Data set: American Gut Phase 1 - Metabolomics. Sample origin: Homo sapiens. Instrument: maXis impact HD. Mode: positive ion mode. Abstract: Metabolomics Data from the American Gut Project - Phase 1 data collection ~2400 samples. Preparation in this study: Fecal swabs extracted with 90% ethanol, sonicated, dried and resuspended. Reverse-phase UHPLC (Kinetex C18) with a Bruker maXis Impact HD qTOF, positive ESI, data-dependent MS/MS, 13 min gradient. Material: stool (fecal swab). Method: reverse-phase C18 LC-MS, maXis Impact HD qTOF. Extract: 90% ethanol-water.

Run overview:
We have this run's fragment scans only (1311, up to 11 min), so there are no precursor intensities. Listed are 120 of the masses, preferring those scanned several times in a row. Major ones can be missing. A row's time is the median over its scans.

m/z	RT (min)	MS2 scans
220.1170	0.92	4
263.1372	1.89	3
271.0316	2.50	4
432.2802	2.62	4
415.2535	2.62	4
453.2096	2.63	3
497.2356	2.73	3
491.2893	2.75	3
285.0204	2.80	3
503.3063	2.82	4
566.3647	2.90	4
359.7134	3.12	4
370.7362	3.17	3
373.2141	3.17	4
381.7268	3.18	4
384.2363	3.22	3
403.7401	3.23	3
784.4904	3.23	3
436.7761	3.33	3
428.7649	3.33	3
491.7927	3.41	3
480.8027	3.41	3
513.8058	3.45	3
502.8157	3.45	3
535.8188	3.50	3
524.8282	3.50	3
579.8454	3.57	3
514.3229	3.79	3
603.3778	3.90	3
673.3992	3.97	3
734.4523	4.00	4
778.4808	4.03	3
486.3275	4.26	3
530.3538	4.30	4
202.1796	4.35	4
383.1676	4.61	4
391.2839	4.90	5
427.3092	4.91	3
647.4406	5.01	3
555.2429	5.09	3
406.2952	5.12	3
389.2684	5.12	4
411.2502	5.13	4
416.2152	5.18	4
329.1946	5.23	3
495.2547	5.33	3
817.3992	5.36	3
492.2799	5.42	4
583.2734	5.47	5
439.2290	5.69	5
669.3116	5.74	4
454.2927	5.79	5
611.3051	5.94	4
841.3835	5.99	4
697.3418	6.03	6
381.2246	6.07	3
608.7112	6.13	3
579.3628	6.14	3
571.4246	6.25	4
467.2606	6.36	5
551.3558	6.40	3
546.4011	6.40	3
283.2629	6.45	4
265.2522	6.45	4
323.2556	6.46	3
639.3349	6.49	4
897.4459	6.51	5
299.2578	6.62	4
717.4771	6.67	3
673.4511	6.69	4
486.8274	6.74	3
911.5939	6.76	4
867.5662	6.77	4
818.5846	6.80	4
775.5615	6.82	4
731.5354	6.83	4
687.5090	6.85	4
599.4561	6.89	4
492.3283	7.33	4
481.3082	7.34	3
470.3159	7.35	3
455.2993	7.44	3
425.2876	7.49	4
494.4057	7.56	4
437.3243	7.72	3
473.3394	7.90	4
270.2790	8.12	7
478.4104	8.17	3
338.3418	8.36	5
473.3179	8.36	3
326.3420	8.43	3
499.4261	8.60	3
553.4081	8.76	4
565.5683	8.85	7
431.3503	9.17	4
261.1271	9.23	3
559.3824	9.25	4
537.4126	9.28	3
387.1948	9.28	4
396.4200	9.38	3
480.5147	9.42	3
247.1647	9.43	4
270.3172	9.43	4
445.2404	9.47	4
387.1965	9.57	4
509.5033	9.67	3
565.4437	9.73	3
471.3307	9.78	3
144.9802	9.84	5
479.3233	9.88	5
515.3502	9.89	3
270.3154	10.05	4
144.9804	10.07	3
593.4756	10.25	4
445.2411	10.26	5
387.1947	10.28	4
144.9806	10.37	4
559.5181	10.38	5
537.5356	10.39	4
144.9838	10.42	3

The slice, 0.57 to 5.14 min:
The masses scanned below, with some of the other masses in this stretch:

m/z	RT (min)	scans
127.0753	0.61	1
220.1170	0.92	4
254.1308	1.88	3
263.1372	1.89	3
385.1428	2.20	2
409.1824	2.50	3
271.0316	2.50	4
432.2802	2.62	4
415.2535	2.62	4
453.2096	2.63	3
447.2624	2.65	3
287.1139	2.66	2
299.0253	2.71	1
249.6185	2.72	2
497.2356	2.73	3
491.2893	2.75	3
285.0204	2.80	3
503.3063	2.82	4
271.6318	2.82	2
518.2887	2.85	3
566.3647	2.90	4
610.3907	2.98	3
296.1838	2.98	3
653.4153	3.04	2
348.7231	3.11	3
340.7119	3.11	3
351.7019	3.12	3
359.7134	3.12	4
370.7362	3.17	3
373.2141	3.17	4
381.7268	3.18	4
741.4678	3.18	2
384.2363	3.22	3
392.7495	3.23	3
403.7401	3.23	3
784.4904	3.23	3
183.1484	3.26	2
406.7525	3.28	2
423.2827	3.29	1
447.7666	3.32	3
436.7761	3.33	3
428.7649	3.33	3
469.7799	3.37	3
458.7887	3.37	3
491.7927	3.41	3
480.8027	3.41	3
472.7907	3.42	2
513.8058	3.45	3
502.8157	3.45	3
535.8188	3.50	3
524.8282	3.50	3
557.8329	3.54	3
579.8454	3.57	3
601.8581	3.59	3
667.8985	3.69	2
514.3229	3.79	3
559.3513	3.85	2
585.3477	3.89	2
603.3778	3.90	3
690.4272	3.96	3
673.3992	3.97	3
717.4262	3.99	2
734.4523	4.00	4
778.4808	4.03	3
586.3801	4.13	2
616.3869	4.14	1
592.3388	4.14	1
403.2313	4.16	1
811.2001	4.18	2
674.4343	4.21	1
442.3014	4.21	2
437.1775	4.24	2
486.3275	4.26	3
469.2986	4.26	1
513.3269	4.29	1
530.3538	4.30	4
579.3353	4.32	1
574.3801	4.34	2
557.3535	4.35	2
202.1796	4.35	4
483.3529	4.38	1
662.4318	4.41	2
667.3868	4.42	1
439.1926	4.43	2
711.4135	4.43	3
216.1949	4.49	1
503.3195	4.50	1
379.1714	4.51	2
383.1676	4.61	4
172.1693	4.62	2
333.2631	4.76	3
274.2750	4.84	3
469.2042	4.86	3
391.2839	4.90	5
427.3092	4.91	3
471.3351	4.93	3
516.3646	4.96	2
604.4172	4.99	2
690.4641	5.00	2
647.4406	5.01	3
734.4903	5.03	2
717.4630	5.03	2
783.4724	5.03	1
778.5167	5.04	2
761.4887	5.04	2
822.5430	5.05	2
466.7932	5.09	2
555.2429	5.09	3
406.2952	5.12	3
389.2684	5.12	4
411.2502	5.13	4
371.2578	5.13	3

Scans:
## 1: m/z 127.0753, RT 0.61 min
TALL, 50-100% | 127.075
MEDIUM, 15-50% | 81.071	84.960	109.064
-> Best ion formula, uncertain: C7H11O2+. A better scan would help confirm this.

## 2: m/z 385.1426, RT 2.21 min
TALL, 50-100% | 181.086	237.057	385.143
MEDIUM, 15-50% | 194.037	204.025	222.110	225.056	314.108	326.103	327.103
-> Best ion formula, uncertain: C17H25N2O6S+. A better scan would help confirm this.
Annotated peaks: 385.143 precursor; 314.108 C17H18N2O2S+•; 237.057 C12H13O3S+ (C5H12N2O3 lost); 204.025 C11H8O2S+•; 181.086 C10H13O3+

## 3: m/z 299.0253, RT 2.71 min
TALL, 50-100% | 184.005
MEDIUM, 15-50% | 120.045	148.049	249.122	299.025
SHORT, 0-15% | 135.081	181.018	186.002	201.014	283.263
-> Best ion formula, uncertain: C10H11N4O3S2+. A better scan would help confirm this.
Annotated peaks: 299.025 precursor; 201.014 C7H9N2OS2+ (C3H2N2O2 lost); 181.018 C6H5N4OS+ (C4H6O2S lost); 148.049 C7H6N3O+ (C3H5NO2S2 lost); 120.045 C7H6NO+ (C3H5N3O2S2 lost)
Ranked candidates for C10H10N4O3S2 [M+H]+: Cc1nnc(NS(=O)(=O)c2ccc(NC=O)cc2)s1 (in silico) (8%); 4-[(5-methyl-1,3,4-thiadiazol-2-yl)sulfamoyl]benzamide, Cc1nnc(NS(=O)(=O)c2ccc(C(N)=O)cc2)s1 (3%); something else (89%)

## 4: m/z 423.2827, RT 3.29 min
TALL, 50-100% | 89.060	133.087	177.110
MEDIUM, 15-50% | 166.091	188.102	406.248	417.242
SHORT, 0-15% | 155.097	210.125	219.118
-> Small ions: 89.060 C4H9O2+. Possible markers: 89.060 (polyethylene glycol unit).

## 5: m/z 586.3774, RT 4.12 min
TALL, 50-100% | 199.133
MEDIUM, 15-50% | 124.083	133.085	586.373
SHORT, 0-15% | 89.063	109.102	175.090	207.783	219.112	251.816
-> Likely formula C27H52O12 ([M+NH4]+, ion C27H56NO12+). A better scan would help confirm this.
Annotated peaks: 586.373 precursor; 199.133 C11H19O3+; 133.085 C6H13O3+; 109.102 C8H13+

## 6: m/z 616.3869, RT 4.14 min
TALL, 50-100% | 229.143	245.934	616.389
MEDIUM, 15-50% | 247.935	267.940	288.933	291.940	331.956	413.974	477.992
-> Best ion formula, uncertain: C28H58NO13+. A better scan would help confirm this. Some main peaks are unassigned, so the spectrum may be mixed.

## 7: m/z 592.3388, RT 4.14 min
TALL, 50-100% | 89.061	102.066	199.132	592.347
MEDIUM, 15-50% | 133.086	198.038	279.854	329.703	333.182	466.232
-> Small ions: 133.086 C6H13O3+. Possible markers: 133.086 (polyethylene glycol unit).

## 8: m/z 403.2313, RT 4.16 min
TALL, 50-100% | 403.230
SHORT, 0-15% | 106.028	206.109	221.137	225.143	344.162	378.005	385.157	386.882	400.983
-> Best ion formula, uncertain: C24H35O3S+. A better scan would help confirm this.

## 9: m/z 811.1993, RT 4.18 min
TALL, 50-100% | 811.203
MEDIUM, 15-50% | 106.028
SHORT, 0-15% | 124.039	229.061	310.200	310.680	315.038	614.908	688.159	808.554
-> Likely formula C42H30N6O12 ([M+H]+, ion C42H31N6O12+).

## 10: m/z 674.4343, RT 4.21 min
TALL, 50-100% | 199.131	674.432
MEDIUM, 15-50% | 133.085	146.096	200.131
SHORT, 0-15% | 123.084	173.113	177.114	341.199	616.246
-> Best ion formula, uncertain: C31H64NO14+. A better scan would help confirm this.

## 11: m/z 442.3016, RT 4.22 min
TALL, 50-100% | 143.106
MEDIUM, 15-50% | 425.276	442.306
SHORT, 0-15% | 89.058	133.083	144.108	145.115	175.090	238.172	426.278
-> Neutral losses: NH3 to 425.276.

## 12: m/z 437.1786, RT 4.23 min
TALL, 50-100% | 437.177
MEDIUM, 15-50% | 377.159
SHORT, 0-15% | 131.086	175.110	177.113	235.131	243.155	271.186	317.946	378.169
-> Best ion formula, uncertain: C20H30NaO9+.

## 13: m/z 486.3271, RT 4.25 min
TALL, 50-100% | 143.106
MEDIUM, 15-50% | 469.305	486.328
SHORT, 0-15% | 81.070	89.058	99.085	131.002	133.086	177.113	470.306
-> Best ion formula, uncertain: C22H48NO10+. Another ion of the same compound would help confirm this.
Annotated peaks: 486.328 precursor; 143.106 C8H15O2+; 133.086 C6H13O3+; 81.070 C6H9+

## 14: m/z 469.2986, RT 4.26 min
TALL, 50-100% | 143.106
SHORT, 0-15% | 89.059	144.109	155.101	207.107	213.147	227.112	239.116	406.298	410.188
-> Ion formula C22H45O10+; adduct and structure open. A better scan would help confirm this.
Annotated peaks: 227.112 C8H19O7+; 143.106 C8H15O2+; 89.059 C4H9O2+

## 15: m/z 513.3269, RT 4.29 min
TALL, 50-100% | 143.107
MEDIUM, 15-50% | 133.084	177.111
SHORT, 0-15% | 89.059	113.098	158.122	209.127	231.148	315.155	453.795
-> Best ion formula, uncertain: C24H49O11+.
Annotated peaks: 177.111 C8H17O4+; 143.107 C8H15O2+; 89.059 C4H9O2+

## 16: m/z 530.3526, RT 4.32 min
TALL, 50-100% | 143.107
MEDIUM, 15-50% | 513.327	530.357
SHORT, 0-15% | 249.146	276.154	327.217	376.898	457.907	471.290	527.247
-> Ion formula C24H52NO11+; adduct and structure open. A better scan would help confirm this.

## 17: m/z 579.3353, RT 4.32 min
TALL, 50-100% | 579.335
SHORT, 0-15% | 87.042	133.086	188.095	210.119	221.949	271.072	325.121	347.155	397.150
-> Ion formula C26H52NaO12+; adduct and structure open. Another ion of the same compound would help confirm this.

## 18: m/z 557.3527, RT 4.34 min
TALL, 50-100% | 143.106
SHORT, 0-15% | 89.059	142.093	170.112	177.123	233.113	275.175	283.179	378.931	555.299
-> Ion formula C26H53O12+; adduct and structure open. A better scan would help confirm this.
Annotated peaks: 143.106 C8H15O2+; 89.059 C4H9O2+

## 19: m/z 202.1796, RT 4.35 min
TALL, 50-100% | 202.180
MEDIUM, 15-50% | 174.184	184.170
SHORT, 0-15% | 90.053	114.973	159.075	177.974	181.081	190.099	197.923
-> Likely formula C11H23NO2 ([M+H]+, ion C11H24NO2+).

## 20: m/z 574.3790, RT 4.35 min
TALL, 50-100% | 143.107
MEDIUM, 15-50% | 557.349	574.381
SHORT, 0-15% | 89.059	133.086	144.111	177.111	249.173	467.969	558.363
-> Tentatively CCCCCC(=O)OCCOCCOCCOCCOCCOCCOCCOCCOCCOCCO (C26H52O12, [M+NH4]+).
Annotated peaks: 574.381 precursor; 557.349 C26H53O12+ (NH3 lost); 177.111 C8H17O4+; 143.107 C8H15O2+; 133.086 C6H13O3+; 89.059 C4H9O2+
Ranked candidates for C26H52O12 [M+NH4]+: CCCCCC(=O)OCCOCCOCCOCCOCCOCCOCCOCCOCCOCCO (65%); CCC(C)(C)C(=O)OCCOCCOCCOCCOCCOCCOCCOCCOCCOCCO (4%); something else (31%)

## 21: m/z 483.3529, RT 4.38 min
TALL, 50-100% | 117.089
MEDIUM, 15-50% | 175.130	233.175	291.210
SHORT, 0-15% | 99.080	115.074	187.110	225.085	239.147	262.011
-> Ion formula C24H51O9+; adduct and structure open. Some main peaks are unassigned, so the spectrum may be mixed.

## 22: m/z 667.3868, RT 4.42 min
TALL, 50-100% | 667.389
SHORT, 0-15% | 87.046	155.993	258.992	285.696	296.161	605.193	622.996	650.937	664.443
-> Ion formula C30H60NaO14+; adduct and structure open. Another ion of the same compound would help confirm this.

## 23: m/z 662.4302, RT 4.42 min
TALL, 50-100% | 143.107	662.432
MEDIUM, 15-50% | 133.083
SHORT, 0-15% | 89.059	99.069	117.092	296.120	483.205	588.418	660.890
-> Ion formula C30H64NO14+; adduct and structure open. A better scan would help confirm this.
Annotated peaks: 662.432 precursor; 143.107 C8H15O2+; 89.059 C4H9O2+

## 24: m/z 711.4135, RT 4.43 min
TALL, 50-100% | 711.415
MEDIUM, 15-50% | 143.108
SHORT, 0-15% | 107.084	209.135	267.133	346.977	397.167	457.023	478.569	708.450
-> Best ion formula, uncertain: C32H64NaO15+. Another ion of the same compound would help confirm this.

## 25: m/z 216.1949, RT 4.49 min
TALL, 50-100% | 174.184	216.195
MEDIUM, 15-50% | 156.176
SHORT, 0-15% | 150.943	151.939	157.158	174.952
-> Ion formula C12H26NO2+; adduct and structure open. A better scan would help confirm this.

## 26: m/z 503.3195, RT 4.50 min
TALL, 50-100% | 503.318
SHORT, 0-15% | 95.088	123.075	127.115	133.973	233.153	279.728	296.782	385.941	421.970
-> Best ion formula, uncertain: C29H44NO6+. The selected precursor is its M+1 isotope peak.

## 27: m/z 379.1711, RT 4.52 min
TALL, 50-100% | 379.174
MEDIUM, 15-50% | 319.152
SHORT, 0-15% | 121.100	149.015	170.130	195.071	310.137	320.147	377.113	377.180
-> Best ion formula, uncertain: C18H28NaO7+. A better scan would help confirm this.

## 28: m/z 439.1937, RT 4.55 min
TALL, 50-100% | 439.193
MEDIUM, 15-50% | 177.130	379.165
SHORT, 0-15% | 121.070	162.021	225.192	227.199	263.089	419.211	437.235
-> Best ion formula, uncertain: C20H32NaO9+. A better scan would help confirm this.

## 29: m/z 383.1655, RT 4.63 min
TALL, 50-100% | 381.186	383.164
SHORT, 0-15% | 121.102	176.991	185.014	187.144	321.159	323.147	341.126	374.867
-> Best ion formula, uncertain: C17H28NaO8+. A better scan would help confirm this.

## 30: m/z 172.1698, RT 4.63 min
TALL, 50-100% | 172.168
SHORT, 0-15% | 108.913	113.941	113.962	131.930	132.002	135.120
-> Best ion formula, uncertain: C10H22NO+.

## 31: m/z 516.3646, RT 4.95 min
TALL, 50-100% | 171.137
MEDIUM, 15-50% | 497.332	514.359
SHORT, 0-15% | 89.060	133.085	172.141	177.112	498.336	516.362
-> Tentative formulas, best first: C26H50N3O7+ 0.16.

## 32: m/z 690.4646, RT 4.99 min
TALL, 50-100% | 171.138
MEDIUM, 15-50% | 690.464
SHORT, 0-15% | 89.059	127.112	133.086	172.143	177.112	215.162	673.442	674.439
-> Likely CCCCCCCC(=O)OCCOCCOCCOCCOCCOCCOCCOCCOCCOCCOCCOCCO (C32H64O14, [M+NH4]+). Likely class: Fatty Acyls.
Annotated peaks: 690.464 precursor; 171.138 C10H19O2+ (*CCOC(=O)CCCCCCC); 133.086 C6H13O3+ (*CCOCCOCCO); 89.059 C4H9O2+ (*CCOCCO)
Ranked candidates for C32H64O14 [M+NH4]+: CCCCCCCC(=O)OCCOCCOCCOCCOCCOCCOCCOCCOCCOCCOCCOCCO (78%); something else (22%)

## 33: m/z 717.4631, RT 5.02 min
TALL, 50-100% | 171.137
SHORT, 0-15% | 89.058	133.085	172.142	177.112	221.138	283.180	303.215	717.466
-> Likely CCCCCCCC(=O)OCCOCCOCCOCCOCCOCCOCCOCCOCCOCCOCCOCCOCCO (C34H68O15, [M+H]+). Likely class: Fatty Acyls.
Annotated peaks: 717.466 precursor; 303.215 C16H31O5+ (*CCOCCOCCOCCOC(=O)CCCCCCC); 177.112 C8H17O4+ (*CCOCCOCCOCCO); 171.137 C10H19O2+ (*CCOC(=O)CCCCCCC); 133.085 C6H13O3+ (*CCOCCOCCO)
Ranked candidates for C34H68O15 [M+H]+: CCCCCCCC(=O)OCCOCCOCCOCCOCCOCCOCCOCCOCCOCCOCCOCCOCCO (74%); something else (26%)

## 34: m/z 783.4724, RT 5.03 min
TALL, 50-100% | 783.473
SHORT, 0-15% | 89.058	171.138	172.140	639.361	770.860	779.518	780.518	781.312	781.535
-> Tentatively CCCCCCCC(=O)OCCOCCOCCOCCOCCOCCOCCOCCOCCOCCOCCOCCOCCOCCO (C36H72O16, [M+Na]+).

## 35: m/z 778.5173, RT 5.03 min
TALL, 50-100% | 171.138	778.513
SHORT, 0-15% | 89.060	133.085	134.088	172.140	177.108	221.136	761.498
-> Elutes with scan 34, and the two masses fit one molecule, C36H72O16, as [M+Na]+ there and [M+NH4]+ here. Likely CCCCCCCC(=O)OCCOCCOCCOCCOCCOCCOCCOCCOCCOCCOCCOCCOCCOCCO (C36H72O16, [M+NH4]+). Likely class: Fatty Acyls.
Annotated peaks: 778.513 precursor; 171.138 C10H19O2+ (*CCOC(=O)CCCCCCC); 133.085 C6H13O3+ (*CCOCCOCCO); 89.060 C4H9O2+ (*CCOCCO)
Ranked candidates for C36H72O16 [M+NH4]+: CCCCCCCC(=O)OCCOCCOCCOCCOCCOCCOCCOCCOCCOCCOCCOCCOCCOCCO (71%); CCCCC(CC)C(=O)OCCOCCOCCOCCOCCOCCOCCOCCOCCOCCOCCOCCOCCOCCO (4%); something else (25%)

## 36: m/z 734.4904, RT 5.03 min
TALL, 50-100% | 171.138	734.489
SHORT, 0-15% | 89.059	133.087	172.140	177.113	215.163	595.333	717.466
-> Comes out with scan 33, and together they fit one molecule, C34H68O15, as [M+H]+ there and [M+NH4]+ here. Likely CCCCCCCC(=O)OCCOCCOCCOCCOCCOCCOCCOCCOCCOCCOCCOCCOCCO (C34H68O15, [M+NH4]+). Likely class: Fatty Acyls.
Annotated peaks: 734.489 precursor; 215.163 C12H23O3+ (*CCOCCOC(=O)CCCCCCC); 177.113 C8H17O4+ (*CCOCCOCCOCCO); 171.138 C10H19O2+ (*CCOC(=O)CCCCCCC); 133.087 C6H13O3+ (*CCOCCOCCO); 89.059 C4H9O2+ (*CCOCCO)
Ranked candidates for C34H68O15 [M+NH4]+: CCCCCCCC(=O)OCCOCCOCCOCCOCCOCCOCCOCCOCCOCCOCCOCCOCCO (74%); CCCCC(CC)C(=O)OCCOCCOCCOCCOCCOCCOCCOCCOCCOCCOCCOCCOCCO (4%); something else (22%)

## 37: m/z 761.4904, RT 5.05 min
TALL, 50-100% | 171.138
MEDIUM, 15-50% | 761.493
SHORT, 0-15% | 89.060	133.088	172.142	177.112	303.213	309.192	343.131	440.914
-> Elutes with scan 35, and the two masses fit one molecule, C36H72O16, as [M+NH4]+ there and [M+H]+ here. That would make the ion C36H73O16+.
Annotated peaks: 761.493 precursor; 177.112 C8H17O4+; 171.138 C10H19O2+; 89.060 C4H9O2+
Ranked candidates for C36H72O16 [M+H]+: CCCCC(CC)C(=O)OCCOCCOCCOCCOCCOCCOCCOCCOCCOCCOCCOCCOCCOCCO (11%); CCCCCCCC(=O)OCCOCCOCCOCCOCCOCCOCCOCCOCCOCCOCCOCCOCCOCCO (8%); something else (81%)

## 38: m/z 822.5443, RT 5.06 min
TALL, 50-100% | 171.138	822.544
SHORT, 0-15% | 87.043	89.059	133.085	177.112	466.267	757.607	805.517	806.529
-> Tentatively CCCCCCCC(=O)OCCOCCOCCOCCOCCOCCOCCOCCOCCOCCOCCOCCOCCOCCOCCO (C38H76O17, [M+NH4]+). Likely class: Fatty Acyls.
Annotated peaks: 822.544 precursor; 805.517 C38H77O17+ (NH3 lost); 177.112 C8H17O4+; 171.138 C10H19O2+; 133.085 C6H13O3+; 89.059 C4H9O2+
Ranked candidates for C38H76O17 [M+NH4]+: CCCCCCCC(=O)OCCOCCOCCOCCOCCOCCOCCOCCOCCOCCOCCOCCOCCOCCOCCO (70%); CCCCC(CC)C(=O)OCCOCCOCCOCCOCCOCCOCCOCCOCCOCCOCCOCCOCCOCCOCCO (4%); something else (26%)

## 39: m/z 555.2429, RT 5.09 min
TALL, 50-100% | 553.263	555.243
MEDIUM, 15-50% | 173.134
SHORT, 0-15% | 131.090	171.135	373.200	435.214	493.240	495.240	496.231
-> Best ion formula, uncertain: C25H40NaO12+. A better scan would help confirm this.

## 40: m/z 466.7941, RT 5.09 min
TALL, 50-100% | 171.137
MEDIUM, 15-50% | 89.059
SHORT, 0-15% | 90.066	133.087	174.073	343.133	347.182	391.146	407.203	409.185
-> Small ions: 89.059 C4H9O2+. Possible markers: 89.059 (polyethylene glycol unit).

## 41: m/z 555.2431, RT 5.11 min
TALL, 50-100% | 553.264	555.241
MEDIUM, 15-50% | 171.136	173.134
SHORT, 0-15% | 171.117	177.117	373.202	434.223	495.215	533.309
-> Best ion formula, uncertain: C25H40NaO12+. A better scan would help confirm this.

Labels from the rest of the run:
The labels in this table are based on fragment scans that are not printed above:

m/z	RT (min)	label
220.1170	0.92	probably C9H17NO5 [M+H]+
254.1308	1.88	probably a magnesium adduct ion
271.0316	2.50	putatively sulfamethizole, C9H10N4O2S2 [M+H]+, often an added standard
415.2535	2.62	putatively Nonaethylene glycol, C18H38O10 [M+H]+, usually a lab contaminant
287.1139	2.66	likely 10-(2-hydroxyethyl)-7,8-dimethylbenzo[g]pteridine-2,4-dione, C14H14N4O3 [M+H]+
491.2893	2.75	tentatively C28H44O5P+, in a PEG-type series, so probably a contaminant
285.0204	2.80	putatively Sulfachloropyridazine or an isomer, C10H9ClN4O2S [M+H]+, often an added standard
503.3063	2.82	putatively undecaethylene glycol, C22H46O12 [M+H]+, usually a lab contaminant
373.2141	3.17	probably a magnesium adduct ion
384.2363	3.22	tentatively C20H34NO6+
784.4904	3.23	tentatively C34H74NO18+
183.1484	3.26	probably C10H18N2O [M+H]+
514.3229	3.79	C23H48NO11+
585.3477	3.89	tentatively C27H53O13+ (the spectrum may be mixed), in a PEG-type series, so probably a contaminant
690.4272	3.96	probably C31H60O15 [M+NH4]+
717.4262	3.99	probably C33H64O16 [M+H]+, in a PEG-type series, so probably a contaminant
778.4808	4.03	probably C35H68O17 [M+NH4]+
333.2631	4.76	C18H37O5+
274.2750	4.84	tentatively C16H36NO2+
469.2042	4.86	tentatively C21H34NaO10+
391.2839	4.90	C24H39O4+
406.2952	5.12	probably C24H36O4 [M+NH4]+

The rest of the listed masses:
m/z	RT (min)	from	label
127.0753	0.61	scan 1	tentatively C7H11O2+
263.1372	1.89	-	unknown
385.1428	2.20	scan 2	tentatively C17H25N2O6S+
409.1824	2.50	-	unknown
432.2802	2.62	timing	probably [M+NH4]+ of the molecule that gives 415.2535 (putatively Nonaethylene glycol), usually a lab contaminant
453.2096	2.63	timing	probably [M+K]+ of the molecule that gives 415.2535 (putatively Nonaethylene glycol), usually a lab contaminant
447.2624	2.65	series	likely an ethoxylated polymer, one of a series 44.026 Da apart in neutral mass
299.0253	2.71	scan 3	tentatively C10H11N4O3S2+
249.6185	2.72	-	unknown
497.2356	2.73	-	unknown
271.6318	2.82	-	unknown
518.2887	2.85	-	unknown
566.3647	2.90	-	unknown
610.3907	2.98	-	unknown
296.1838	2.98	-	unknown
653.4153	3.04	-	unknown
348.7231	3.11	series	likely an ethoxylated polymer, one of a series 44.026 Da apart in neutral mass
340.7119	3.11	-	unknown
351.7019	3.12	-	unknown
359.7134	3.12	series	likely an ethoxylated polymer, one of a series 44.026 Da apart in neutral mass
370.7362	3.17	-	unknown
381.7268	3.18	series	likely an ethoxylated polymer, one of a series 44.026 Da apart in neutral mass
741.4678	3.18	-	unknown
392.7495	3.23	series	likely an ethoxylated polymer, one of a series 44.026 Da apart in neutral mass
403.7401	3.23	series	likely an ethoxylated polymer, one of a series 44.026 Da apart in neutral mass
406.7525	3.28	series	likely an ethoxylated polymer, one of a series 44.026 Da apart in neutral mass
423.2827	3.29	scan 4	unknown
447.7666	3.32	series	likely an ethoxylated polymer, one of a series 44.026 Da apart in neutral mass
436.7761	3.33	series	likely an ethoxylated polymer, one of a series 44.026 Da apart in neutral mass
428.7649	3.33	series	likely an ethoxylated polymer, one of a series 44.026 Da apart in neutral mass
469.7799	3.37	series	likely an ethoxylated polymer, one of a series 44.026 Da apart in neutral mass
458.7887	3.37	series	likely an ethoxylated polymer, one of a series 44.026 Da apart in neutral mass
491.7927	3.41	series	likely an ethoxylated polymer, one of a series 44.026 Da apart in neutral mass
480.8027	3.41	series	likely an ethoxylated polymer, one of a series 44.026 Da apart in neutral mass
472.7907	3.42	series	likely an ethoxylated polymer, one of a series 44.026 Da apart in neutral mass
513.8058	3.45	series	likely an ethoxylated polymer, one of a series 44.026 Da apart in neutral mass
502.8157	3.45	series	likely an ethoxylated polymer, one of a series 44.026 Da apart in neutral mass
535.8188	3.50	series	likely an ethoxylated polymer, one of a series 44.026 Da apart in neutral mass
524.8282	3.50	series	likely an ethoxylated polymer, one of a series 44.026 Da apart in neutral mass
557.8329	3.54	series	likely an ethoxylated polymer, one of a series 44.026 Da apart in neutral mass
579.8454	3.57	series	likely an ethoxylated polymer, one of a series 44.026 Da apart in neutral mass
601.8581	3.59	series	likely an ethoxylated polymer, one of a series 44.026 Da apart in neutral mass
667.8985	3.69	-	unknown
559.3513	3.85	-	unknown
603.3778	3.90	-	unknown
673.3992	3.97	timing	probably [M+H]+ of the molecule that gives 690.4272 (C31H60O15)
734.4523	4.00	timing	probably [M+NH4]+ of the molecule that gives 717.4262 (C33H64O16), in a PEG-type series, so probably a contaminant
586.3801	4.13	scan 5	probably C27H52O12 [M+NH4]+
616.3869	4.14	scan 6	tentatively C28H58NO13+ (the spectrum may be mixed)
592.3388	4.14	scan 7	unknown
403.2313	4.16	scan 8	tentatively C24H35O3S+
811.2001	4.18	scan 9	probably C42H30N6O12 [M+H]+
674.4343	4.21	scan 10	tentatively C31H64NO14+
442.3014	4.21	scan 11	unknown
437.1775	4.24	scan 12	tentatively C20H30NaO9+
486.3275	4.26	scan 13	tentatively C22H48NO10+
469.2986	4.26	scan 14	probably C22H45O10+
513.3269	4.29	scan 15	tentatively C24H49O11+
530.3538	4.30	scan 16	probably C24H52NO11+
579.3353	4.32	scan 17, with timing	probably [M+Na]+ of the molecule that gives 574.3801 (tentatively CCCCCC(=O)OCCOCCOCCOCCOCCOCCOCCOCCOCCOCCO), usually a lab contaminant
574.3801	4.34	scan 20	tentatively CCCCCC(=O)OCCOCCOCCOCCOCCOCCOCCOCCOCCOCCO, C26H52O12 [M+NH4]+, usually a lab contaminant
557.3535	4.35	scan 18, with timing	probably [M+H]+ of the molecule that gives 574.3801 (tentatively CCCCCC(=O)OCCOCCOCCOCCOCCOCCOCCOCCOCCOCCO), usually a lab contaminant
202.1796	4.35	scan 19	probably C11H23NO2 [M+H]+
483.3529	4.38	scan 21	probably C24H51O9+ (the spectrum may be mixed)
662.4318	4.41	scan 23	probably C30H64NO14+
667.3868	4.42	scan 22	probably C30H60NaO14+
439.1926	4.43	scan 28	tentatively C20H32NaO9+
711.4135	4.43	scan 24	tentatively C32H64NaO15+
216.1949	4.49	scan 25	probably C12H26NO2+
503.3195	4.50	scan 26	perhaps an isotope peak of C29H44NO6+
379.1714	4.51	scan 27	tentatively C18H28NaO7+
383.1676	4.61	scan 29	tentatively C17H28NaO8+
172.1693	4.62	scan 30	tentatively C10H22NO+
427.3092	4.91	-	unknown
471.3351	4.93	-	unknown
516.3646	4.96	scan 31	unknown
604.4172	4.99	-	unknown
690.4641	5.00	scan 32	likely CCCCCCCC(=O)OCCOCCOCCOCCOCCOCCOCCOCCOCCOCCOCCOCCO, C32H64O14 [M+NH4]+, usually a lab contaminant
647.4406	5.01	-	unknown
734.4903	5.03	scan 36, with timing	probably [M+NH4]+ of the molecule that gives 717.4630 (C34H68O15), usually a lab contaminant
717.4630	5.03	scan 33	likely CCCCCCCC(=O)OCCOCCOCCOCCOCCOCCOCCOCCOCCOCCOCCOCCOCCO, C34H68O15 [M+H]+, usually a lab contaminant
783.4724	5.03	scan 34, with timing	probably [M+Na]+ of the molecule that gives 778.5167 (C36H72O16), usually a lab contaminant
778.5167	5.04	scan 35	likely CCCCCCCC(=O)OCCOCCOCCOCCOCCOCCOCCOCCOCCOCCOCCOCCOCCOCCO, C36H72O16 [M+NH4]+, usually a lab contaminant
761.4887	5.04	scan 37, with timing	probably [M+H]+ of the molecule that gives 778.5167 (C36H72O16), usually a lab contaminant
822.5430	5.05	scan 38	tentatively CCCCCCCC(=O)OCCOCCOCCOCCOCCOCCOCCOCCOCCOCCOCCOCCOCCOCCOCCO, C38H76O17 [M+NH4]+, usually a lab contaminant
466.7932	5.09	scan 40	unknown
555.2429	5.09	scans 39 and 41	tentatively C25H40NaO12+
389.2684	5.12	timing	probably [M+H]+ of the molecule that gives 406.2952 (C24H36O4)
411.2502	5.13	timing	probably [M+Na]+ of the molecule that gives 406.2952 (C24H36O4)
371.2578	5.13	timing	probably [M+H-H2O]+ of the molecule that gives 406.2952 (C24H36O4)

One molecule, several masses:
- At 2.62 min, 3 masses probably come from one molecule, putatively Nonaethylene glycol (C18H38O10), usually a lab contaminant: 415.2535 [M+H]+, 432.2802 [M+NH4]+ and 453.2096 [M+K]+.
- At 3.96 min, 2 masses probably come from one molecule, C31H60O15: 690.4272 [M+NH4]+ and 673.3992 [M+H]+.
- At 3.99 min, 2 masses probably come from one molecule, C33H64O16, in a PEG-type series, so probably a contaminant: 717.4262 [M+H]+ and 734.4523 [M+NH4]+.
- At 4.34 min, 3 masses probably come from one molecule, tentatively CCCCCC(=O)OCCOCCOCCOCCOCCOCCOCCOCCOCCOCCO (C26H52O12), usually a lab contaminant: 574.3801 [M+NH4]+, 557.3535 [M+H]+ and 579.3353 [M+Na]+.
- At 5.03 min, 2 masses probably come from one molecule, likely CCCCCCCC(=O)OCCOCCOCCOCCOCCOCCOCCOCCOCCOCCOCCOCCOCCO (C34H68O15), usually a lab contaminant: 717.4630 [M+H]+ and 734.4903 [M+NH4]+.
- At 5.04 min, 3 masses probably come from one molecule, likely CCCCCCCC(=O)OCCOCCOCCOCCOCCOCCOCCOCCOCCOCCOCCOCCOCCOCCO (C36H72O16), usually a lab contaminant: 778.5167 [M+NH4]+, 761.4887 [M+H]+ and 783.4724 [M+Na]+.
- At 5.12 min, 4 masses probably come from one molecule, C24H36O4: 406.2952 [M+NH4]+, 389.2684 [M+H]+, 411.2502 [M+Na]+ and 371.2578 [M+H-H2O]+.